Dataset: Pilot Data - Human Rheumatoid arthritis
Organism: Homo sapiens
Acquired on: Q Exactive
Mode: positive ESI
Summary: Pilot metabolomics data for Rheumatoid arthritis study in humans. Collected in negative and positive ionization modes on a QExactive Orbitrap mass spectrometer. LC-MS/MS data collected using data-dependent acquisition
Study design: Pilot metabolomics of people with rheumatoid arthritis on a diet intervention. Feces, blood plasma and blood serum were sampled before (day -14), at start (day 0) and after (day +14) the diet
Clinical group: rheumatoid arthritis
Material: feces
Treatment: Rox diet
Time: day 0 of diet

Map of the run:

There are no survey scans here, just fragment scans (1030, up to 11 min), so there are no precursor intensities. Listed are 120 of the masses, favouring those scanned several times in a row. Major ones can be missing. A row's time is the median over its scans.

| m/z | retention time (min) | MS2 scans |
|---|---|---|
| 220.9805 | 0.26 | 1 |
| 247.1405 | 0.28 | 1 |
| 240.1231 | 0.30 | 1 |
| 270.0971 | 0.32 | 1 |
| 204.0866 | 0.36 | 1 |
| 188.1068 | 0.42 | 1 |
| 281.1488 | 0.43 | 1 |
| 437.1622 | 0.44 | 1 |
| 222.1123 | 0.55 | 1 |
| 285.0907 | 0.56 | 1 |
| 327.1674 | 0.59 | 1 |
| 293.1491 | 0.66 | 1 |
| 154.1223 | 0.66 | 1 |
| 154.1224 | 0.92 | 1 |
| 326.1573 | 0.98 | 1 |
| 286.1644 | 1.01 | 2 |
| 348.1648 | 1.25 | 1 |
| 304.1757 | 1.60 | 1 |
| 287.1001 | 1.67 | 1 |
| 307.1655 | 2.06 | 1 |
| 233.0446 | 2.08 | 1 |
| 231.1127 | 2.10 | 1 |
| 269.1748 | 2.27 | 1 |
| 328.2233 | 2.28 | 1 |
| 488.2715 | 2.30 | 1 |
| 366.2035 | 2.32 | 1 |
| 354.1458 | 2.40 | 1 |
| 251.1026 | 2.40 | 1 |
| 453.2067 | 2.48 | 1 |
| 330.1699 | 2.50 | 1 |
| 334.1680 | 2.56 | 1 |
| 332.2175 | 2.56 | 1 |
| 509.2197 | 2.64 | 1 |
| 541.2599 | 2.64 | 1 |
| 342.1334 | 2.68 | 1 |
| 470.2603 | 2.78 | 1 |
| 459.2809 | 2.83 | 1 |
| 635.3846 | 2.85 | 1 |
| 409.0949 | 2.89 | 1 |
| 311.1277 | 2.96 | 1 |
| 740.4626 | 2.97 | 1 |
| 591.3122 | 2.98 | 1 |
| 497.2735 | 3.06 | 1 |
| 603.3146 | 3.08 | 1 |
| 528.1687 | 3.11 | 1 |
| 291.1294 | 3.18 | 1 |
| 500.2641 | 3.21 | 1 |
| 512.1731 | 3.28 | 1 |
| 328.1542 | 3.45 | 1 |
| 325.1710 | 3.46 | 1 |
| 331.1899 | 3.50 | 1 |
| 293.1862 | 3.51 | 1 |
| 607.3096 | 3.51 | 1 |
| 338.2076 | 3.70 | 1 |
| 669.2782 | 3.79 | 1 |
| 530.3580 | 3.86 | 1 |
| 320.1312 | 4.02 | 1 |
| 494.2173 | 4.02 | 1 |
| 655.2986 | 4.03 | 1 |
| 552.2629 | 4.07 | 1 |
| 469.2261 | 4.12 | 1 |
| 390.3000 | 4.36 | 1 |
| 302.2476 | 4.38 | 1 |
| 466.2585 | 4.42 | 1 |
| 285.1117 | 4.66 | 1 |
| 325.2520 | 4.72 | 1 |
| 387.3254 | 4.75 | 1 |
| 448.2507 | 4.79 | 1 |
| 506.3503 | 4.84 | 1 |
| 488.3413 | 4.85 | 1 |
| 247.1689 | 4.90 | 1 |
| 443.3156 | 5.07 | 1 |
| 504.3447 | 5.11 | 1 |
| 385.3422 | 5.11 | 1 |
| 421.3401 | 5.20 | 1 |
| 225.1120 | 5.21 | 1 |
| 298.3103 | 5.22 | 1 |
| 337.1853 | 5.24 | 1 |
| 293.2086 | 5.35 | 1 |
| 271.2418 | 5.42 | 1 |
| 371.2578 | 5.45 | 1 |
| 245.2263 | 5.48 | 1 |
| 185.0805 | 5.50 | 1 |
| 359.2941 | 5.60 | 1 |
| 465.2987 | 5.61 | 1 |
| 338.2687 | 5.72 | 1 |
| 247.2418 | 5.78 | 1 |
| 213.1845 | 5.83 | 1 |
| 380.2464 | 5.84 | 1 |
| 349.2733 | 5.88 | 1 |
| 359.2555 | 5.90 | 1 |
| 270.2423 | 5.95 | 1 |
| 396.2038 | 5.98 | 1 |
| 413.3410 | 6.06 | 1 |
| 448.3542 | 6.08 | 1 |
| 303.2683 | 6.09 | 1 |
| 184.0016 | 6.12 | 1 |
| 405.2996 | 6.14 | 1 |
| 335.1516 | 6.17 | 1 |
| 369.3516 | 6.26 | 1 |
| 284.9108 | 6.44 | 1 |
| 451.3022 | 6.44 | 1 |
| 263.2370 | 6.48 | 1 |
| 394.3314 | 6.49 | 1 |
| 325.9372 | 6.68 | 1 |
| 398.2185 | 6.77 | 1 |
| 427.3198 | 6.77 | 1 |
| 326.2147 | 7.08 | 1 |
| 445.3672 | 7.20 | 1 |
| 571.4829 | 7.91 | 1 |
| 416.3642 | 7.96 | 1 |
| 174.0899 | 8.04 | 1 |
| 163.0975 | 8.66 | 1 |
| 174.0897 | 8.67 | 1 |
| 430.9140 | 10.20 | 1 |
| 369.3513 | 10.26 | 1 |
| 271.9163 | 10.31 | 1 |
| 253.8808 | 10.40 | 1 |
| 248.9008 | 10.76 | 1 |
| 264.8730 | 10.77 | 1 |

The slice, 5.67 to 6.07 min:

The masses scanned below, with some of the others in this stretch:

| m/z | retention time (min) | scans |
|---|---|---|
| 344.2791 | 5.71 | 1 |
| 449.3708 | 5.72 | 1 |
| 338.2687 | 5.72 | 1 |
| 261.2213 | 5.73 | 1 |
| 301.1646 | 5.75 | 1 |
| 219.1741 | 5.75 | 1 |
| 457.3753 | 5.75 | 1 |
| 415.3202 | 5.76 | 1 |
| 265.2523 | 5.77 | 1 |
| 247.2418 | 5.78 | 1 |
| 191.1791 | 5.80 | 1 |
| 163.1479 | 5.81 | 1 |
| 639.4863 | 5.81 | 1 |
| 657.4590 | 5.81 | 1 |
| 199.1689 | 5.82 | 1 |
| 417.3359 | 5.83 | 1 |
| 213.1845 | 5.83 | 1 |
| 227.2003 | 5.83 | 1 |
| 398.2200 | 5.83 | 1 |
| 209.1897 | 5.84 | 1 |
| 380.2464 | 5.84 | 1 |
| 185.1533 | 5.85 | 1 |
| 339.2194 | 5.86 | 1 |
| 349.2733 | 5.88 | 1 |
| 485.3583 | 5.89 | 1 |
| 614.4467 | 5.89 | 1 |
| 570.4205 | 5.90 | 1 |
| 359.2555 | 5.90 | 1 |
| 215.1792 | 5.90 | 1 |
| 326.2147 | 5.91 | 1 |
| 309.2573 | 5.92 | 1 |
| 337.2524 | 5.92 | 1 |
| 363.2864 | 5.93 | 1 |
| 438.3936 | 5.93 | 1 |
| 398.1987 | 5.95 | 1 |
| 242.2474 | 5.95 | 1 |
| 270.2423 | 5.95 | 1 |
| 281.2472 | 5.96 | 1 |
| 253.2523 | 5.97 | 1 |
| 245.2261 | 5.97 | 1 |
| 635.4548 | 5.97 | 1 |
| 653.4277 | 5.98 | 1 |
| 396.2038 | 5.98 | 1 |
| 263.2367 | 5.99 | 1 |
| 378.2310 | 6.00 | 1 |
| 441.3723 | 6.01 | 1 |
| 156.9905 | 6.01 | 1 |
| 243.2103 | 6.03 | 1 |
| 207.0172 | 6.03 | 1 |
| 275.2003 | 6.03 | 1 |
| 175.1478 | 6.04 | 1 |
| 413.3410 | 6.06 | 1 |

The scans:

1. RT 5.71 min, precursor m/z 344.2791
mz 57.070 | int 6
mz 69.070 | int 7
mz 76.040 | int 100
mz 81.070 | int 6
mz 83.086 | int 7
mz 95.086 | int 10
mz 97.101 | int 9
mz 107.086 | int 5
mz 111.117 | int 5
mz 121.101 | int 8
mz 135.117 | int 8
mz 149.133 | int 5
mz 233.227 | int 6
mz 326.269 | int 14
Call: The ion is C19H38NO4+. Estimated probability 1.00. Class: Carboxylic acids and derivatives.
Assigned peaks: 57.070 C4H9+ | 69.070 C5H9+ | 76.040 C2H6NO2+ | 81.070 C6H9+ | 83.086 C6H11+ | 95.086 C7H11+ | 97.101 C7H13+ | 107.086 C8H11+ | 111.117 C8H15+ | 121.101 C9H13+ | 135.117 C10H15+ | 149.133 C11H17+ | 233.227 C17H29+ | 326.269 C19H36NO3+ (H2O lost)

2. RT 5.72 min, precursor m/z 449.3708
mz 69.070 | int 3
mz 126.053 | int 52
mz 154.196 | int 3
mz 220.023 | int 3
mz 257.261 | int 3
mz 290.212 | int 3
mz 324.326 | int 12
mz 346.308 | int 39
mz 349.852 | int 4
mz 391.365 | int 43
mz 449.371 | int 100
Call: [M+Na]+ of C25H50N2O3; a weak lead is carboxymethyl-dimethyl-[3-(octadecanoylamino)propyl]azanium, CCCCCCCCCCCCCCCCCC(=O)NCCC[N+](C)(C)CC(=O)[O-] or something close to it. Estimated probability 0.57.
Assigned peaks: 69.070 C5H9+ | 126.053 C4H9NNaO2+ | 324.326 C21H42NO+ | 346.308 C21H41NNaO+ | 391.365 C23H48N2NaO+ (C2H2O2 lost) | 449.371 C25H50N2NaO3+ precursor

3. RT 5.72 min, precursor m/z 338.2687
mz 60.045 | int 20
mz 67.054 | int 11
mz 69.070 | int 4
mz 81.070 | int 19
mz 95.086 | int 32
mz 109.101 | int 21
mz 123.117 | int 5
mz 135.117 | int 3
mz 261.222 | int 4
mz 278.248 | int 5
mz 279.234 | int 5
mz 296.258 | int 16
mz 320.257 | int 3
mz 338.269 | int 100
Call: The ion is C20H36NO3+. Estimated probability 0.99.
Assigned peaks: 60.045 C2H6NO+ | 67.054 C5H7+ | 69.070 C5H9+ | 81.070 C6H9+ | 95.086 C7H11+ | 109.101 C8H13+ | 123.117 C9H15+ | 135.117 C10H15+ | 261.222 C18H29O+ (C2H7NO2 lost) | 278.248 C18H32NO+ (C2H4O2 lost) | 296.258 C18H34NO2+ (C2H2O lost) | 320.257 C20H34NO2+ (H2O lost) | 338.269 C20H36NO3+ precursor

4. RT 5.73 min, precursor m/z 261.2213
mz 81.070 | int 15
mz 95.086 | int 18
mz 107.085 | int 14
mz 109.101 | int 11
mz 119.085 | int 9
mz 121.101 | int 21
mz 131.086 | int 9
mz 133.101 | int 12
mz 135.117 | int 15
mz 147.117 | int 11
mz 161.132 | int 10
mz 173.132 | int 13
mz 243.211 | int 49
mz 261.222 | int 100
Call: The ion is C18H29O+. Estimated probability 1.00.
Assigned peaks: 81.070 C6H9+ | 95.086 C7H11+ | 107.085 C8H11+ | 109.101 C8H13+ | 119.085 C9H11+ | 121.101 C9H13+ | 131.086 C10H11+ | 133.101 C10H13+ | 135.117 C10H15+ | 147.117 C11H15+ | 161.132 C12H17+ | 173.132 C13H17+ (C5H12O lost) | 243.211 C18H27+ (H2O lost) | 261.222 C18H29O+ precursor

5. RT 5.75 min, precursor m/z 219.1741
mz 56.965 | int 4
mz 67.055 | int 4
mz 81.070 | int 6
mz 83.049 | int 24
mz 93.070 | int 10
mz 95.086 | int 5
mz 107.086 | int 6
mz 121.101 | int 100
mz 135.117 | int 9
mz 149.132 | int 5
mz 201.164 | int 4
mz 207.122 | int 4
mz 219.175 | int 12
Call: The ion is C15H23O+. Estimated probability 1.00. Class: Prenol lipids.
Assigned peaks: 81.070 C6H9+ | 83.049 C5H7O+ | 93.070 C7H9+ | 95.086 C7H11+ | 107.086 C8H11+ | 121.101 C9H13+ (C6H10O lost) | 135.117 C10H15+ (C5H8O lost) | 149.132 C11H17+ (C4H6O lost) | 219.175 C15H23O+ precursor
Candidates for C15H22O [M+H]+, with the chance of each: 0.43 Curlone, C=C1C=CC(C(C)CC(=O)C=C(C)C)CC1 | 0.57 not listed

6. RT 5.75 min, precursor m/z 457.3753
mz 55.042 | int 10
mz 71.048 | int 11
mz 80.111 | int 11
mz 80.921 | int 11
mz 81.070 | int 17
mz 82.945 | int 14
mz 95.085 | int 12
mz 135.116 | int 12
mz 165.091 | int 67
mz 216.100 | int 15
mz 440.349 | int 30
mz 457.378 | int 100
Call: Ranked ion formulas (unconfirmed): C24H49N4O4+, score 0.82. The first would be C24H48N4O4 as [M+H]+. If C24H49N4O4+: peaks explained: 440.349 C24H46N3O4+, 165.091 C10H13O2+, 95.085 C7H11+, 81.070 C6H9+. Precursor loses NH3 to 440.349.

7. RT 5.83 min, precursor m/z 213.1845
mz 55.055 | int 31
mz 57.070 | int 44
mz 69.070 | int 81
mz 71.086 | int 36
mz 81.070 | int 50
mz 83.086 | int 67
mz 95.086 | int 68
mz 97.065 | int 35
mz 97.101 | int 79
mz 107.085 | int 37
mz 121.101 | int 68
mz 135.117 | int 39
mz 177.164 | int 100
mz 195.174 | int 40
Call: The ion is C13H25O2+. Estimated probability 1.00.
Assigned peaks: 55.055 C4H7+ | 57.070 C4H9+ | 69.070 C5H9+ | 71.086 C5H11+ | 81.070 C6H9+ | 83.086 C6H11+ | 95.086 C7H11+ | 97.065 C6H9O+ | 97.101 C7H13+ | 107.085 C8H11+ | 135.117 C10H15+ | 177.164 C13H21+ (2 H2O lost) | 195.174 C13H23O+ (H2O lost)
Candidates, with the chance of each: 0.04 13-Hydroxytridecanoic acid, O=C(O)CCCCCCCCCCCCO as [M+H-H2O]+ | 0.04 delta-Tridecalactone, CCCCCCCCC1CCCC(=O)O1 as [M+H]+ | 0.03 8-hydroxytridecanoic acid, CCCCCC(O)CCCCCCC(=O)O as [M+H-H2O]+ | 0.89 not listed

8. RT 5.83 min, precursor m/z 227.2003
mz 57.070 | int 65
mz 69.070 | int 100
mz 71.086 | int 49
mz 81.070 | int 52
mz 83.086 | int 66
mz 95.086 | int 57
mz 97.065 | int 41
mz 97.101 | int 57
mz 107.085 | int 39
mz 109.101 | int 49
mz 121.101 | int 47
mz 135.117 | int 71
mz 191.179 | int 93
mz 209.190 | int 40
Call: The ion is C14H27O2+. Estimated probability 1.00.
Assigned peaks: 57.070 C4H9+ | 69.070 C5H9+ | 71.086 C5H11+ | 81.070 C6H9+ | 83.086 C6H11+ | 95.086 C7H11+ | 97.065 C6H9O+ | 97.101 C7H13+ | 107.085 C8H11+ | 109.101 C8H13+ | 121.101 C9H13+ | 191.179 C14H23+ (2 H2O lost) | 209.190 C14H25O+ (H2O lost)

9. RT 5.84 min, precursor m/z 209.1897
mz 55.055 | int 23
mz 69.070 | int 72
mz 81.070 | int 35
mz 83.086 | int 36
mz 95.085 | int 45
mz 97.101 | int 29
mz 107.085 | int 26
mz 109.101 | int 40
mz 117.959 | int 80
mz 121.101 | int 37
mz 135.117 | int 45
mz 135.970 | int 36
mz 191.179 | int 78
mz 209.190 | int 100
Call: The ion is C14H25O+. Estimated probability 1.00.
Assigned peaks: 55.055 C4H7+ | 69.070 C5H9+ | 81.070 C6H9+ | 83.086 C6H11+ | 95.085 C7H11+ | 97.101 C7H13+ | 107.085 C8H11+ | 109.101 C8H13+ | 121.101 C9H13+ (C5H12O lost) | 135.117 C10H15+ (C4H10O lost) | 191.179 C14H23+ (H2O lost) | 209.190 C14H25O+ precursor

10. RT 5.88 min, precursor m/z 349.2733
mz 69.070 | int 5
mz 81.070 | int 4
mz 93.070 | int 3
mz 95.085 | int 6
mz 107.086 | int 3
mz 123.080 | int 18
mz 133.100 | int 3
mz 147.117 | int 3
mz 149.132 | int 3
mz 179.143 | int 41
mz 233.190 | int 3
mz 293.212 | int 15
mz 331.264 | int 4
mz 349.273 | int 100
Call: The ion is C22H37O3+. Estimated probability 0.99.
Assigned peaks: 69.070 C5H9+ | 81.070 C6H9+ | 93.070 C7H9+ | 95.085 C7H11+ | 107.086 C8H11+ | 123.080 C8H11O+ | 147.117 C11H15+ | 149.132 C11H17+ | 179.143 C12H19O+ | 233.190 C16H25O+ | 293.212 C18H29O3+ (C4H8 lost) | 331.264 C22H35O2+ (H2O lost) | 349.273 C22H37O3+ precursor

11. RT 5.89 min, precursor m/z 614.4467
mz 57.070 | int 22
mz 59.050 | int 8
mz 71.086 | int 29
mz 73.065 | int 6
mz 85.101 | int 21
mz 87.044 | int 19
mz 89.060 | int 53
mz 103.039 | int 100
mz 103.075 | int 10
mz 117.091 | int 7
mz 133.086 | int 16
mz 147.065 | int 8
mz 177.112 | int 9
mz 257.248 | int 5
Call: Likely CCCCCCCCCCCCOCCOCCOCCOCCOCCOCCOCCOCCOCC(=O)O or a close isomer (C30H60O11, [M+NH4]+). Estimated probability 0.73. Class: Carboxylic acids and derivatives.
Assigned peaks: 57.070 C4H9+ | 59.050 C3H7O+ | 71.086 C5H11+ | 73.065 C4H9O+ | 85.101 C6H13+ | 87.044 C4H7O2+ | 89.060 C4H9O2+ | 103.039 C4H7O3+ | 103.075 C5H11O2+ | 117.091 C6H13O2+ | 133.086 C6H13O3+ | 147.065 C6H11O4+ | 177.112 C8H17O4+ | 257.248 C16H33O2+

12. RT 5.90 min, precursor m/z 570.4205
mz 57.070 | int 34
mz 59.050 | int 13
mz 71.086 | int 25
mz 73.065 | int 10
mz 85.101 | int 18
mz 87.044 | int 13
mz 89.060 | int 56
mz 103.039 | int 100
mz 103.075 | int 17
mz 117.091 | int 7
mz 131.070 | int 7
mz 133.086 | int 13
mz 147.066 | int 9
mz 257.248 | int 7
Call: [M+NH4]+ of C28H56O10; a weak lead is CCCCCCCCCCCCOCCOCCOCCOCCOCCOCCOCCOCC(=O)O or something close to it. Estimated probability 0.54. Class: Carboxylic acids and derivatives.
Assigned peaks: 57.070 C4H9+ | 59.050 C3H7O+ | 71.086 C5H11+ | 73.065 C4H9O+ | 85.101 C6H13+ | 87.044 C4H7O2+ | 89.060 C4H9O2+ | 103.039 C4H7O3+ | 103.075 C5H11O2+ | 117.091 C6H13O2+ | 131.070 C6H11O3+ | 133.086 C6H13O3+ | 147.066 C6H11O4+ | 257.248 C16H33O2+

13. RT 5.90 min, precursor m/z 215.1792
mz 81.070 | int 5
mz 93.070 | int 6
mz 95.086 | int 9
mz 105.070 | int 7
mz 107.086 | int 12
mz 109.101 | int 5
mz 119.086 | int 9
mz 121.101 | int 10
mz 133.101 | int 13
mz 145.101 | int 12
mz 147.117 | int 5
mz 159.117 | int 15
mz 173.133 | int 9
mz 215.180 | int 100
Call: The ion is C16H23+. Estimated probability 1.00.
Assigned peaks: 81.070 C6H9+ | 93.070 C7H9+ | 95.086 C7H11+ | 105.070 C8H9+ | 107.086 C8H11+ | 109.101 C8H13+ | 119.086 C9H11+ (C7H12 lost) | 121.101 C9H13+ (C7H10 lost) | 133.101 C10H13+ (C6H10 lost) | 145.101 C11H13+ (C5H10 lost) | 147.117 C11H15+ (C5H8 lost) | 159.117 C12H15+ (C4H8 lost) | 173.133 C13H17+ (C3H6 lost) | 215.180 C16H23+ precursor

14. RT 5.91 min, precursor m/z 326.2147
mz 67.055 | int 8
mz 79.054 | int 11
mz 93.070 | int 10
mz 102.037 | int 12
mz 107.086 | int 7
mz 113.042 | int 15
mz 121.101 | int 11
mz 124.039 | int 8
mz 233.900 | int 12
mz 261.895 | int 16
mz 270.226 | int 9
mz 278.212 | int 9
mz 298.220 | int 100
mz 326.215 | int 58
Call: The ion is C18H32NO2S+. Estimated probability 0.97.
Assigned peaks: 67.055 C5H7+ | 79.054 C6H7+ | 93.070 C7H9+ | 102.037 C4H8NS+ | 107.086 C8H11+ | 113.042 C6H9S+ | 121.101 C9H13+ | 124.039 C6H6NO2+ | 270.226 C16H32NS+ (C2O2 lost) | 278.212 C17H28NO2+ (CH4S lost) | 298.220 C17H32NOS+ (CO lost) | 326.215 C18H32NO2S+ precursor

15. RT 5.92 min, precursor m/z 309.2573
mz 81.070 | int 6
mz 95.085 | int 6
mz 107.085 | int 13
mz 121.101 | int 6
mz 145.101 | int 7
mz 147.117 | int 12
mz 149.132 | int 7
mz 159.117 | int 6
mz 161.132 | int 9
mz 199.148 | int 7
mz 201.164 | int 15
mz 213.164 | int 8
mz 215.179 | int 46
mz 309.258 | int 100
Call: Tentative composition C23H33+. Estimated probability 0.78.
Assigned peaks: 81.070 C6H9+ | 95.085 C7H11+ | 107.085 C8H11+ | 121.101 C9H13+ | 145.101 C11H13+ | 147.117 C11H15+ | 149.132 C11H17+ | 159.117 C12H15+ | 161.132 C12H17+ | 199.148 C15H19+ | 201.164 C15H21+ | 213.164 C16H21+ (C7H12 lost) | 215.179 C16H23+ (C7H10 lost) | 309.258 C23H33+ precursor

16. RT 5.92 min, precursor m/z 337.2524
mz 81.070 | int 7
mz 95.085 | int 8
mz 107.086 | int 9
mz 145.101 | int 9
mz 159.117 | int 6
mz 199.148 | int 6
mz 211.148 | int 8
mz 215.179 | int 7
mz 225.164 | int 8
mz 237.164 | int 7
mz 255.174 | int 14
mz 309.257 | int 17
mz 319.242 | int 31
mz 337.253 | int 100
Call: The ion is C24H33O+. Estimated probability 0.90.
Assigned peaks: 81.070 C6H9+ | 95.085 C7H11+ | 107.086 C8H11+ | 145.101 C11H13+ | 159.117 C12H15+ | 199.148 C15H19+ | 211.148 C16H19+ | 215.179 C16H23+ | 225.164 C17H21+ | 237.164 C18H21+ | 255.174 C18H23O+ (C6H10 lost) | 309.257 C23H33+ (CO lost) | 319.242 C24H31+ (H2O lost) | 337.253 C24H33O+ precursor

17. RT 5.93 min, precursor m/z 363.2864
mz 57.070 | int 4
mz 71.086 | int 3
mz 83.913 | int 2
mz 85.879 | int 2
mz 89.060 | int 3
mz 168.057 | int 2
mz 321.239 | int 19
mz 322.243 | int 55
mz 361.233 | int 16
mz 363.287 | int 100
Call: The ion is C21H40NaO3+. This ion alone may not settle the call.

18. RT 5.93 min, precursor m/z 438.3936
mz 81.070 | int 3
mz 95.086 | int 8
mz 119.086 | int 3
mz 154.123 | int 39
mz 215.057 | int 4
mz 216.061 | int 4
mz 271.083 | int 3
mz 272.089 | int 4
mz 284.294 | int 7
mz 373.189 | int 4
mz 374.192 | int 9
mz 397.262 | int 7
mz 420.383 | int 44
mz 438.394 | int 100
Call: Tentatively the lipid Cer 27:2;O2 (C27H51NO3, [M+H]+). Estimated probability 0.69.
Assigned peaks: 81.070 C6H9+ | 95.086 C7H11+ | 119.086 C9H11+ | 154.123 C9H16NO+ | 284.294 C18H38NO+ | 420.383 C27H50NO2+ (H2O lost) | 438.394 C27H52NO3+ precursor

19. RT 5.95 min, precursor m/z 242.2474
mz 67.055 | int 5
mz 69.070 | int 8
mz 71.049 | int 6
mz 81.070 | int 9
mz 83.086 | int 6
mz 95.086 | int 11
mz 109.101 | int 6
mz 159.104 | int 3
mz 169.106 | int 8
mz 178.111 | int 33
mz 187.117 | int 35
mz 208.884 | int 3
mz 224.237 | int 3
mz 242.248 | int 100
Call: The ion is C15H32NO+.

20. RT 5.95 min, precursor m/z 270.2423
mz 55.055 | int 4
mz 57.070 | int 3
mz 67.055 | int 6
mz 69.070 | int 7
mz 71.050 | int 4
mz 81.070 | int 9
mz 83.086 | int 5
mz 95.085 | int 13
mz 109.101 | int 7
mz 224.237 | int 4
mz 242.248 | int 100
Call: Ion C16H32NO2+, likely [M+H]+ of C16H31NO2; structure open. Estimated probability 0.85.
Assigned peaks: 67.055 C5H7+ | 69.070 C5H9+ | 81.070 C6H9+ | 83.086 C6H11+ | 95.085 C7H11+ | 109.101 C8H13+ | 242.248 C15H32NO+ (CO lost)

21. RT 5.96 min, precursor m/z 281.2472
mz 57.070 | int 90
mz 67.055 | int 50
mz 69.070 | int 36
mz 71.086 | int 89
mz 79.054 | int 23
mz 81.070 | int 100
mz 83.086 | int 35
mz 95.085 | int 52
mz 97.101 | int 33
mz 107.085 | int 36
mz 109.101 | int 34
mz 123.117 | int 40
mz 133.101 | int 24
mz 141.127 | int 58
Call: The ion is C18H33O2+. Estimated probability 1.00. Class: Fatty Acyls.
Assigned peaks: 57.070 C4H9+ | 67.055 C5H7+ | 69.070 C5H9+ | 71.086 C5H11+ | 79.054 C6H7+ | 81.070 C6H9+ | 83.086 C6H11+ | 95.085 C7H11+ | 97.101 C7H13+ | 107.085 C8H11+ | 109.101 C8H13+ | 123.117 C9H15+ | 133.101 C10H13+ | 141.127 C9H17O+

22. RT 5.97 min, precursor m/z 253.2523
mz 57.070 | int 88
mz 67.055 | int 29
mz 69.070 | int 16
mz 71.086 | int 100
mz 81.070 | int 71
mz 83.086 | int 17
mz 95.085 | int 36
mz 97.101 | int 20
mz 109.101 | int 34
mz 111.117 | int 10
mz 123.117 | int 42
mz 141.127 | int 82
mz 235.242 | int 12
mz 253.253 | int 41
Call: The ion is C17H33O+. Estimated probability 1.00. Class: Fatty Acyls.
Assigned peaks: 57.070 C4H9+ | 67.055 C5H7+ | 69.070 C5H9+ | 71.086 C5H11+ | 81.070 C6H9+ | 83.086 C6H11+ | 95.085 C7H11+ | 97.101 C7H13+ | 109.101 C8H13+ | 111.117 C8H15+ | 123.117 C9H15+ | 141.127 C9H17O+ | 235.242 C17H31+ (H2O lost) | 253.253 C17H33O+ precursor

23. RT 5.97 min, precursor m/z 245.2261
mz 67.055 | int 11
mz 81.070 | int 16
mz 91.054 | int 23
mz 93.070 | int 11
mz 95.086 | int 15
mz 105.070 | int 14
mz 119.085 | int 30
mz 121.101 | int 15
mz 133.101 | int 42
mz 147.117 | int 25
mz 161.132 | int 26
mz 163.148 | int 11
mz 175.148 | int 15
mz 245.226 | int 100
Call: The ion is C18H29+. Estimated probability 1.00.
Assigned peaks: 67.055 C5H7+ | 81.070 C6H9+ | 91.054 C7H7+ | 93.070 C7H9+ | 95.086 C7H11+ | 105.070 C8H9+ | 119.085 C9H11+ | 121.101 C9H13+ | 133.101 C10H13+ | 147.117 C11H15+ (C7H14 lost) | 161.132 C12H17+ (C6H12 lost) | 163.148 C12H19+ (C6H10 lost) | 175.148 C13H19+ (C5H10 lost) | 245.226 C18H29+ precursor

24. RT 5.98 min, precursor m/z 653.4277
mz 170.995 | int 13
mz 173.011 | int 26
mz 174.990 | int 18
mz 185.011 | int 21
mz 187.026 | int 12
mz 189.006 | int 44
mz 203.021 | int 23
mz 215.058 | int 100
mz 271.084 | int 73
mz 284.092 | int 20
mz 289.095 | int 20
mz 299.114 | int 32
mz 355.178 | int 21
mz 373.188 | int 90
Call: Ranked ion formulas (unconfirmed): C35H62N2O7P+, score 0.48.

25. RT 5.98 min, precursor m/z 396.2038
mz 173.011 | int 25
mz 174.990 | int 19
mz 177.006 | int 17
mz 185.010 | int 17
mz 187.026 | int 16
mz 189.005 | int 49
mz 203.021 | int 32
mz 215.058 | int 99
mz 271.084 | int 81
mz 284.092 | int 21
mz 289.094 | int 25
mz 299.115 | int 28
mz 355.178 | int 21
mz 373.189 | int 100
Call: Reads as metal adduct ion. Estimated probability 0.60.

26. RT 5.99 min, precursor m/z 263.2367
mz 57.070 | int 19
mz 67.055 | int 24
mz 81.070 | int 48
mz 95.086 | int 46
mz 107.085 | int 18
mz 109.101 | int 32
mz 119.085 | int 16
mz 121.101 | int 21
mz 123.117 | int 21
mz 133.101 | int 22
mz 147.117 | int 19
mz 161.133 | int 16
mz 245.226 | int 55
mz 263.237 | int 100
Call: The ion is C18H31O+. Estimated probability 1.00.
Assigned peaks: 57.070 C4H9+ | 67.055 C5H7+ | 81.070 C6H9+ | 95.086 C7H11+ | 107.085 C8H11+ | 109.101 C8H13+ | 119.085 C9H11+ | 121.101 C9H13+ | 123.117 C9H15+ | 133.101 C10H13+ | 147.117 C11H15+ | 161.133 C12H17+ | 245.226 C18H29+ (H2O lost) | 263.237 C18H31O+ precursor

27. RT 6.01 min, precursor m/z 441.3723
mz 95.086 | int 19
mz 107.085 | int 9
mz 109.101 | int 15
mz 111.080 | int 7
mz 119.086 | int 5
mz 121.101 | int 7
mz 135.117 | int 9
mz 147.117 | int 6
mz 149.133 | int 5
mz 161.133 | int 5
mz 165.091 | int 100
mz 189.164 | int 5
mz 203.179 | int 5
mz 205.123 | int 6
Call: The ion is C30H49O2+. Estimated probability 1.00.
Assigned peaks: 95.086 C7H11+ | 107.085 C8H11+ | 109.101 C8H13+ | 111.080 C7H11O+ | 119.086 C9H11+ | 121.101 C9H13+ | 135.117 C10H15+ | 147.117 C11H15+ | 149.133 C11H17+ | 161.133 C12H17+ | 165.091 C10H13O2+ | 189.164 C14H21+ | 203.179 C15H23+ | 205.123 C13H17O2+

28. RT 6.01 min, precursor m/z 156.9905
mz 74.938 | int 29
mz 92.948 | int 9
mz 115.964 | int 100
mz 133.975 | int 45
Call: Reads as inorganic or metal-containing ion. Estimated probability 0.80.

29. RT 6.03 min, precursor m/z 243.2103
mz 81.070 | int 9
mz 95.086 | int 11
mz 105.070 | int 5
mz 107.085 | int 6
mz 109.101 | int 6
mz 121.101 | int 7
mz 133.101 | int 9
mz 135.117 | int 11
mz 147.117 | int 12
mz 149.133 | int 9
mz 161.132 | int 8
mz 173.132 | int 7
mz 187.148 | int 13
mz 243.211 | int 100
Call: The ion is C18H27+. Estimated probability 1.00.
Assigned peaks: 81.070 C6H9+ | 95.086 C7H11+ | 105.070 C8H9+ | 107.085 C8H11+ | 109.101 C8H13+ | 121.101 C9H13+ | 133.101 C10H13+ | 135.117 C10H15+ | 147.117 C11H15+ (C7H12 lost) | 149.133 C11H17+ (C7H10 lost) | 161.132 C12H17+ (C6H10 lost) | 173.132 C13H17+ (C5H10 lost) | 187.148 C14H19+ (C4H8 lost) | 243.211 C18H27+ precursor

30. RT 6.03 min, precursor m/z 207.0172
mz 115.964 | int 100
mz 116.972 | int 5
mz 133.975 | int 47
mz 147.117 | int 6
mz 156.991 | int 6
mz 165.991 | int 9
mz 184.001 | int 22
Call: Reads as inorganic or metal-containing ion. Estimated probability 0.80.

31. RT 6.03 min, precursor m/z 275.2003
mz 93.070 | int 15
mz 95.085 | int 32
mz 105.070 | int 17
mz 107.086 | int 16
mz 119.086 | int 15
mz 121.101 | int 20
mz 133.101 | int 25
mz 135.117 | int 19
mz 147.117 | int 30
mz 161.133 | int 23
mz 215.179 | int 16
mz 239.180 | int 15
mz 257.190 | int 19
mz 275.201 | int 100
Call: The ion is C18H27O2+. Estimated probability 1.00.
Assigned peaks: 93.070 C7H9+ | 95.085 C7H11+ | 105.070 C8H9+ | 107.086 C8H11+ | 119.086 C9H11+ | 121.101 C9H13+ | 133.101 C10H13+ | 135.117 C10H15+ | 147.117 C11H15+ | 161.133 C12H17+ | 215.179 C16H23+ (C2H4O2 lost) | 239.180 C18H23+ (2 H2O lost) | 257.190 C18H25O+ (H2O lost) | 275.201 C18H27O2+ precursor

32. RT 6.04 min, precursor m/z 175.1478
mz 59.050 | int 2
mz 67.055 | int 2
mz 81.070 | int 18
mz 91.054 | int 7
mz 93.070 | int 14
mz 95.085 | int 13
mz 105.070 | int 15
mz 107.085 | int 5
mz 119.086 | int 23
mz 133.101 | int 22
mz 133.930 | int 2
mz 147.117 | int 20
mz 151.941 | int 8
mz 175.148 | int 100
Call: The ion is C13H19+. Estimated probability 1.00.
Assigned peaks: 67.055 C5H7+ | 81.070 C6H9+ (C7H10 lost) | 91.054 C7H7+ (C6H12 lost) | 93.070 C7H9+ (C6H10 lost) | 95.085 C7H11+ (C6H8 lost) | 105.070 C8H9+ (C5H10 lost) | 107.085 C8H11+ (C5H8 lost) | 119.086 C9H11+ (C4H8 lost) | 133.101 C10H13+ (C3H6 lost) | 147.117 C11H15+ (C2H4 lost) | 175.148 C13H19+ precursor

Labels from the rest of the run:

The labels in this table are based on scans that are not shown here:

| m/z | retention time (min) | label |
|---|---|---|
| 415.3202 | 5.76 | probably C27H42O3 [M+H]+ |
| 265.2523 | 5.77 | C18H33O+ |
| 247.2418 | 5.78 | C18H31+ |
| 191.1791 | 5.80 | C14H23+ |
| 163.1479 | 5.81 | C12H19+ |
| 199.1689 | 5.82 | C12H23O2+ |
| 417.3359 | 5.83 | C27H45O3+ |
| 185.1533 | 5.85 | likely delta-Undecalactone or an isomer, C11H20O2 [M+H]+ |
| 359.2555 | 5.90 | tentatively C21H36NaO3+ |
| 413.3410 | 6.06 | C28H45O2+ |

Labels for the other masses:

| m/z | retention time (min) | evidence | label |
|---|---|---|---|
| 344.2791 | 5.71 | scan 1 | C19H38NO4+ |
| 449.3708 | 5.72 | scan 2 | tentatively carboxymethyl-dimethyl-[3-(octadecanoylamino)propyl]azanium or an isomer, C25H50N2O3 [M+Na]+, usually a lab contaminant |
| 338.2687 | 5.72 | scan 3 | C20H36NO3+ |
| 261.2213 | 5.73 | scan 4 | C18H29O+ |
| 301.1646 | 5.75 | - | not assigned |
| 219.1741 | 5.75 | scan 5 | C15H23O+ |
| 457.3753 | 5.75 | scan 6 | not assigned |
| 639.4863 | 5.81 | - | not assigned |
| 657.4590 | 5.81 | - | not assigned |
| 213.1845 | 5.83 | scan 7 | C13H25O2+ |
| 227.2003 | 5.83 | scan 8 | C14H27O2+ |
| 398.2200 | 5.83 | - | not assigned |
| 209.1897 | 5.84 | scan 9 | C14H25O+ |
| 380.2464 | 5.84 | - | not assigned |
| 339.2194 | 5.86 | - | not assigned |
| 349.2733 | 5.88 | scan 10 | C22H37O3+ |
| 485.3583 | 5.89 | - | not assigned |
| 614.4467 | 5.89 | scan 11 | likely CCCCCCCCCCCCOCCOCCOCCOCCOCCOCCOCCOCCOCC(=O)O or an isomer, C30H60O11 [M+NH4]+, usually a lab contaminant |
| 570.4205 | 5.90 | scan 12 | tentatively CCCCCCCCCCCCOCCOCCOCCOCCOCCOCCOCCOCC(=O)O or an isomer, C28H56O10 [M+NH4]+, usually a lab contaminant |
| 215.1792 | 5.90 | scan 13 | C16H23+ |
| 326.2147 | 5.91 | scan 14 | C18H32NO2S+ |
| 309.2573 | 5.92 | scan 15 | tentatively C23H33+ |
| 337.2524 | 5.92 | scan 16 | C24H33O+ |
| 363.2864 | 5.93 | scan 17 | probably C21H40NaO3+ |
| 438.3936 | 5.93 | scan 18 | tentatively Cer 27:2;O2, C27H51NO3 [M+H]+ |
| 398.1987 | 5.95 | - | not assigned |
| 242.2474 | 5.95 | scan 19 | probably C15H32NO+ |
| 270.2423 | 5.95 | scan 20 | probably C16H31NO2 [M+H]+ |
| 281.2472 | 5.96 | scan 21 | C18H33O2+ |
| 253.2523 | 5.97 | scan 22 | C17H33O+ |
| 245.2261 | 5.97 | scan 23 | C18H29+ |
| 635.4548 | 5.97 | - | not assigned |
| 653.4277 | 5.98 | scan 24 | not assigned |
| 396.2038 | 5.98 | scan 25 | probably a metal adduct ion |
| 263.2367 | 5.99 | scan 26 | C18H31O+ |
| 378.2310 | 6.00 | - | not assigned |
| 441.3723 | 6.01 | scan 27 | C30H49O2+ |
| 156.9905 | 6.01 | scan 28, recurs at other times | probably an inorganic or metal-containing ion (perhaps background, or a peak's tail) |
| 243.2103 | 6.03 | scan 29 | C18H27+ |
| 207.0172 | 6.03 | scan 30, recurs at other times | probably an inorganic or metal-containing ion (perhaps background, or a peak's tail) |
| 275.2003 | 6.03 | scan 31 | C18H27O2+ |
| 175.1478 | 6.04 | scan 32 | C13H19+ |